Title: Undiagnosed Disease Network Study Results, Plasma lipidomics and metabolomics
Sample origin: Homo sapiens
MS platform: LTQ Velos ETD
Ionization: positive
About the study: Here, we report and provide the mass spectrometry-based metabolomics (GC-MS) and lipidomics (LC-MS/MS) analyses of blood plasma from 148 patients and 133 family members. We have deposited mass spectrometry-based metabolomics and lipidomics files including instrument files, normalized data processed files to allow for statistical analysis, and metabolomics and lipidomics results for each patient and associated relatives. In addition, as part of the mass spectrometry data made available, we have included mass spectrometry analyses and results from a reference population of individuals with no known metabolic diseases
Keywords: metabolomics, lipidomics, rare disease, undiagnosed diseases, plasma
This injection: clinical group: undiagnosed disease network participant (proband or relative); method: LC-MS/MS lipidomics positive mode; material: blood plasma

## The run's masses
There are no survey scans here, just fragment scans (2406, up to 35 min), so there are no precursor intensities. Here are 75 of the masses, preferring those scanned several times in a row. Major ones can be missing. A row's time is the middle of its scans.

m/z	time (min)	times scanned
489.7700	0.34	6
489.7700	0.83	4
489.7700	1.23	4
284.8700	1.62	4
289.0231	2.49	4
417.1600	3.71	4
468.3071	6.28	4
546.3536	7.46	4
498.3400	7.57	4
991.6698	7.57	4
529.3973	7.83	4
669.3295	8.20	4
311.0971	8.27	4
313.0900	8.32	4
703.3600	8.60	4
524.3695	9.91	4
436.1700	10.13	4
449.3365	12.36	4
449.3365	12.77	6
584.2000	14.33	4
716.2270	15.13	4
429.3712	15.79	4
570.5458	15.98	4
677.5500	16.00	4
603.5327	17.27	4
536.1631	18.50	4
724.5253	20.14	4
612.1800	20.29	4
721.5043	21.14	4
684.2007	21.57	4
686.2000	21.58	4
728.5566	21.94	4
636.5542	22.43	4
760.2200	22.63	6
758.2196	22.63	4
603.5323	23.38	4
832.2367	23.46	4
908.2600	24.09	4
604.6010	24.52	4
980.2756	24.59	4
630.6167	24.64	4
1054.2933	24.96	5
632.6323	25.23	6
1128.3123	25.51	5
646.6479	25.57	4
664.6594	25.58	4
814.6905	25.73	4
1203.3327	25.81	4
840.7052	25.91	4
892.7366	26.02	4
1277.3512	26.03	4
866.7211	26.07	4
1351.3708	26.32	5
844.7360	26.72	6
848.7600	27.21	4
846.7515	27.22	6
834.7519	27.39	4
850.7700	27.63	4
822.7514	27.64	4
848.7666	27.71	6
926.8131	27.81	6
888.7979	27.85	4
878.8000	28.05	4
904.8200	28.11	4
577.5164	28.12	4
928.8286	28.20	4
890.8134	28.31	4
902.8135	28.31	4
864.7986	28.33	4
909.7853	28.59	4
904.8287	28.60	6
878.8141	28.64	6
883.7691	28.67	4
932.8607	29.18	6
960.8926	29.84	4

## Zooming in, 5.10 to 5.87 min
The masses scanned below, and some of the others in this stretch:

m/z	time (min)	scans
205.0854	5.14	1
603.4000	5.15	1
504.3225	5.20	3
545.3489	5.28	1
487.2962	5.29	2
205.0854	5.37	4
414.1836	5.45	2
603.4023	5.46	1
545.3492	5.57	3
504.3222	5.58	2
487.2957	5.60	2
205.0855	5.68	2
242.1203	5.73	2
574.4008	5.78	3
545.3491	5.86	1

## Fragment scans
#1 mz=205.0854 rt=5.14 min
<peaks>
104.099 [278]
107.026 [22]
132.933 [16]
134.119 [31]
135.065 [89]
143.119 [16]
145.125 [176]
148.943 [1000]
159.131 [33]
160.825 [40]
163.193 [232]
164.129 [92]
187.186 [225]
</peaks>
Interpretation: Best ion formula, uncertain: C12H13O3+. A better scan would help confirm this. Much of the strong signal is not assigned to this ion.

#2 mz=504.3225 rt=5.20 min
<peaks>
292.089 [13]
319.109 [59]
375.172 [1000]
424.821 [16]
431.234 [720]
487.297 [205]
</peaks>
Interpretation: Best ion formula, uncertain: C29H47NO4P+. Confidence 0.59.
Candidates for C29H43O4P [M+NH4]+, with the chance of each:
CC(C)(C)c1cc2c(c(C(C)(C)C)c1)OP(=O)(O)Oc1c(cc(C(C)(C)C)cc1C(C)(C)C)C2: 0.47
none of these: 0.53
Peaks:
m/z 487.297 C29H44O4P+ loss of NH3
m/z 431.234 C25H36O4P+ loss of C4H11N
m/z 375.172 C21H28O4P+
m/z 319.109 C17H20O4P+

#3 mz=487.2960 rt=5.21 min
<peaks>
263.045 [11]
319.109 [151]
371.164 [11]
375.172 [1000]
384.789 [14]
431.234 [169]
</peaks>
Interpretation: Tentatively CC(C)(C)c1cc2c(c(C(C)(C)C)c1)OP(=O)(O)Oc1c(cc(C(C)(C)C)cc1C(C)(C)C)C2 (C29H43O4P, [M+H]+). Confidence 0.53.
Candidates for C29H43O4P [M+H]+, with the chance of each:
CC(C)(C)c1cc2c(c(C(C)(C)C)c1)OP(=O)(O)Oc1c(cc(C(C)(C)C)cc1C(C)(C)C)C2: 0.53
CC(C)(C)c1ccc2c(C(C)(C)C)c1Cc1c(C(C)(C)C)ccc(c1C(C)(C)C)OP(=O)(O)O2: 0.04
COP1(=O)Oc2c(cc(C(C)(C)C)cc2C(C)(C)C)-c2cc(C(C)(C)C)cc(C(C)(C)C)c2O1: 0.04
CC(C)(C)c1cc2c(c(C(C)(C)C)c1)Cc1c(cc(C(C)(C)C)cc1C(C)(C)C)OP(=O)(O)O2: 0.04
none of these: 0.35
Peaks:
m/z 431.234 C25H36O4P+ loss of C4H8
m/z 375.172 C21H28O4P+
m/z 319.109 C17H20O4P+

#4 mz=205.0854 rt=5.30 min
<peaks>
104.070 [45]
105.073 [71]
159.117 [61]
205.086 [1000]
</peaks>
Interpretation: Best ion formula, uncertain: C12H13O3+. A better scan would help confirm this.

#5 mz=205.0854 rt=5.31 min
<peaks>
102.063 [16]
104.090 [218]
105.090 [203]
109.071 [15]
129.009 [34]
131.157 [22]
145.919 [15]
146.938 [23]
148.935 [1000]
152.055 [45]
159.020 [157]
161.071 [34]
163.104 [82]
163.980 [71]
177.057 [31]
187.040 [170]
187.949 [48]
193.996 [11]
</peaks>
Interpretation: Best ion formula, uncertain: C12H13O3+. A better scan would help confirm this. Much of the strong signal is not assigned to this ion.

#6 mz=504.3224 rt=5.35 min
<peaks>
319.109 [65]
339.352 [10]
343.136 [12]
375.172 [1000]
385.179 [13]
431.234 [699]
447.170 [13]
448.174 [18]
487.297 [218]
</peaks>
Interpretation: Best ion formula, uncertain: C29H47NO4P+. Confidence 0.59.
Candidates for C29H43O4P [M+NH4]+, with the chance of each:
CC(C)(C)c1cc2c(c(C(C)(C)C)c1)OP(=O)(O)Oc1c(cc(C(C)(C)C)cc1C(C)(C)C)C2: 0.47
none of these: 0.53
Peaks:
m/z 487.297 C29H44O4P+ loss of NH3
m/z 431.234 C25H36O4P+ loss of C4H11N
m/z 375.172 C21H28O4P+
m/z 319.109 C17H20O4P+

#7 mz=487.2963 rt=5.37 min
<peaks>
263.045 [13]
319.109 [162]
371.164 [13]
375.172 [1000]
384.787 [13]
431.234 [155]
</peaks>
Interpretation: Tentatively CC(C)(C)c1cc2c(c(C(C)(C)C)c1)OP(=O)(O)Oc1c(cc(C(C)(C)C)cc1C(C)(C)C)C2 (C29H43O4P, [M+H]+). Confidence 0.53.
Candidates for C29H43O4P [M+H]+, with the chance of each:
CC(C)(C)c1cc2c(c(C(C)(C)C)c1)OP(=O)(O)Oc1c(cc(C(C)(C)C)cc1C(C)(C)C)C2: 0.53
CC(C)(C)c1ccc2c(C(C)(C)C)c1Cc1c(C(C)(C)C)ccc(c1C(C)(C)C)OP(=O)(O)O2: 0.04
COP1(=O)Oc2c(cc(C(C)(C)C)cc2C(C)(C)C)-c2cc(C(C)(C)C)cc(C(C)(C)C)c2O1: 0.04
CC(C)(C)c1cc2c(c(C(C)(C)C)c1)Cc1c(cc(C(C)(C)C)cc1C(C)(C)C)OP(=O)(O)O2: 0.04
none of these: 0.35
Peaks:
m/z 431.234 C25H36O4P+ loss of C4H8
m/z 375.172 C21H28O4P+
m/z 319.109 C17H20O4P+

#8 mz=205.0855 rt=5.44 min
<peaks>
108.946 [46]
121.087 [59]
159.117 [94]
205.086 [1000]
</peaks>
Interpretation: Best ion formula, uncertain: C12H13O3+. A better scan would help confirm this.

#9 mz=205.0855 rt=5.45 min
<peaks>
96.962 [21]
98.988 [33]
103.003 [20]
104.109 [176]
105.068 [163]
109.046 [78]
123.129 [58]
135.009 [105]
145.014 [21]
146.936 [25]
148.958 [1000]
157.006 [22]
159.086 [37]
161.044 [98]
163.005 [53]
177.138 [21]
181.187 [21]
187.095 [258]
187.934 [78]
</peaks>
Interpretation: Best ion formula, uncertain: C12H13O3+. A better scan would help confirm this. Much of the strong signal is not assigned to this ion.

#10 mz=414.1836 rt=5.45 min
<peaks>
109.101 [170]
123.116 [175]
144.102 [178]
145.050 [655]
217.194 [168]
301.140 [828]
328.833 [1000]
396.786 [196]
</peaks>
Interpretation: Low-mass fragments fit 144.102 C7H14NO2+, 109.101 C8H13+.

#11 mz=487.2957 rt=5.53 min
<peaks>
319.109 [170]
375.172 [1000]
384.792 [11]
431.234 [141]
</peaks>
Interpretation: Tentatively CC(C)(C)c1cc2c(c(C(C)(C)C)c1)OP(=O)(O)Oc1c(cc(C(C)(C)C)cc1C(C)(C)C)C2 (C29H43O4P, [M+H]+). Confidence 0.53.
Candidates for C29H43O4P [M+H]+, with the chance of each:
CC(C)(C)c1cc2c(c(C(C)(C)C)c1)OP(=O)(O)Oc1c(cc(C(C)(C)C)cc1C(C)(C)C)C2: 0.53
CC(C)(C)c1ccc2c(C(C)(C)C)c1Cc1c(C(C)(C)C)ccc(c1C(C)(C)C)OP(=O)(O)O2: 0.04
COP1(=O)Oc2c(cc(C(C)(C)C)cc2C(C)(C)C)-c2cc(C(C)(C)C)cc(C(C)(C)C)c2O1: 0.04
CC(C)(C)c1cc2c(c(C(C)(C)C)c1)Cc1c(cc(C(C)(C)C)cc1C(C)(C)C)OP(=O)(O)O2: 0.04
none of these: 0.35
Peaks:
m/z 431.234 C25H36O4P+ loss of C4H8
m/z 375.172 C21H28O4P+
m/z 319.109 C17H20O4P+

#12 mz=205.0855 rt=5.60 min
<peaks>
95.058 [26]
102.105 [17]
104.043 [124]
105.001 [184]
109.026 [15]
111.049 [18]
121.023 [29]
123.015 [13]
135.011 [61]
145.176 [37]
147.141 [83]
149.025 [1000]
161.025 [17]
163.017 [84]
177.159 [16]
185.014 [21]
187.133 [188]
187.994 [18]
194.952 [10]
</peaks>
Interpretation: Best ion formula, uncertain: C12H13O3+. A better scan would help confirm this.

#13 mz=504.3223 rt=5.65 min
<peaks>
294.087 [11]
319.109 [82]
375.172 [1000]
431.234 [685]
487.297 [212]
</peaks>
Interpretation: Comes out with scan 11, and together they fit one molecule, C29H43O4P, as [M+H]+ there and [M+NH4]+ here. So this ion is probably C29H47NO4P+.
Candidates for C29H43O4P [M+NH4]+, with the chance of each:
CC(C)(C)c1cc2c(c(C(C)(C)C)c1)OP(=O)(O)Oc1c(cc(C(C)(C)C)cc1C(C)(C)C)C2: 0.47
none of these: 0.53
Peaks:
m/z 487.297 C29H44O4P+ loss of NH3
m/z 431.234 C25H36O4P+ loss of C4H11N
m/z 375.172 C21H28O4P+
m/z 319.109 C17H20O4P+

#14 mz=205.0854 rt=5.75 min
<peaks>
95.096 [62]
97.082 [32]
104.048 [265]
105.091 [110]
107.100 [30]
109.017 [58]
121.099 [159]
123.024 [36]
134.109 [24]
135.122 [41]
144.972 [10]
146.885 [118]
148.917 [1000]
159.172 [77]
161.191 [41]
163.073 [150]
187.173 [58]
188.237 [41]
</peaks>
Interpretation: Best ion formula, uncertain: C12H13O3+. A better scan would help confirm this. Much of the strong signal is not assigned to this ion.

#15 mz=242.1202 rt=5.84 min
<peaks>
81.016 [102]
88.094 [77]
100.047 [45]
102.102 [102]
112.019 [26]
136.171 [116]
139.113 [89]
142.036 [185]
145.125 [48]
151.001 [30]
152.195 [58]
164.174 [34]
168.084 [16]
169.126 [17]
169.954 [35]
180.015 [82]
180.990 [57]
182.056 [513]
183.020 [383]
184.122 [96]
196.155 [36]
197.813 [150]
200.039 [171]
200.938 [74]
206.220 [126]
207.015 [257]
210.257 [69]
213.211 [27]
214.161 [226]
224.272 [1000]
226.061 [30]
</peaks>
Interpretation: Best ion formula, uncertain: C12H20NO2S+. A better scan would help confirm this. Much of the strong signal is not assigned to this ion.

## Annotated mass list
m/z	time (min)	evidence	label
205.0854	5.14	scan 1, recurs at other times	tentatively C12H13O3+ (the spectrum may be mixed) (perhaps background, or a peak's tail)
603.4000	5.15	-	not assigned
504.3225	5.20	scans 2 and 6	tentatively C29H47NO4P+
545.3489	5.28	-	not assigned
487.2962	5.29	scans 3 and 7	tentatively CC(C)(C)c1cc2c(c(C(C)(C)C)c1)OP(=O)(O)Oc1c(cc(C(C)(C)C)cc1C(C)(C)C)C2, C29H43O4P [M+H]+, usually a lab contaminant
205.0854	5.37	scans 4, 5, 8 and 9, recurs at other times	tentatively C12H13O3+ (perhaps background, or a peak's tail)
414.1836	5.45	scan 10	not assigned
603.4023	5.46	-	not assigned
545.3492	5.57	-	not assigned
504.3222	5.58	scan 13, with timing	probably [M+NH4]+ of the molecule that gives 487.2957 (C29H43O4P), usually a lab contaminant
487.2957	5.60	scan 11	tentatively CC(C)(C)c1cc2c(c(C(C)(C)C)c1)OP(=O)(O)Oc1c(cc(C(C)(C)C)cc1C(C)(C)C)C2, C29H43O4P [M+H]+, usually a lab contaminant
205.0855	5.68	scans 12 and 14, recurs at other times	tentatively C12H13O3+ (perhaps background, or a peak's tail)
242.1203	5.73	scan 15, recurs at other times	tentatively C12H20NO2S+ (the spectrum may be mixed) (perhaps background, or a peak's tail)
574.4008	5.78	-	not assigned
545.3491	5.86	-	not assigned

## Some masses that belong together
- At 5.60 min, 2 masses probably come from one molecule, tentatively CC(C)(C)c1cc2c(c(C(C)(C)C)c1)OP(=O)(O)Oc1c(cc(C(C)(C)C)cc1C(C)(C)C)C2 (C29H43O4P), usually a lab contaminant: 487.2957 [M+H]+ and 504.3222 [M+NH4]+.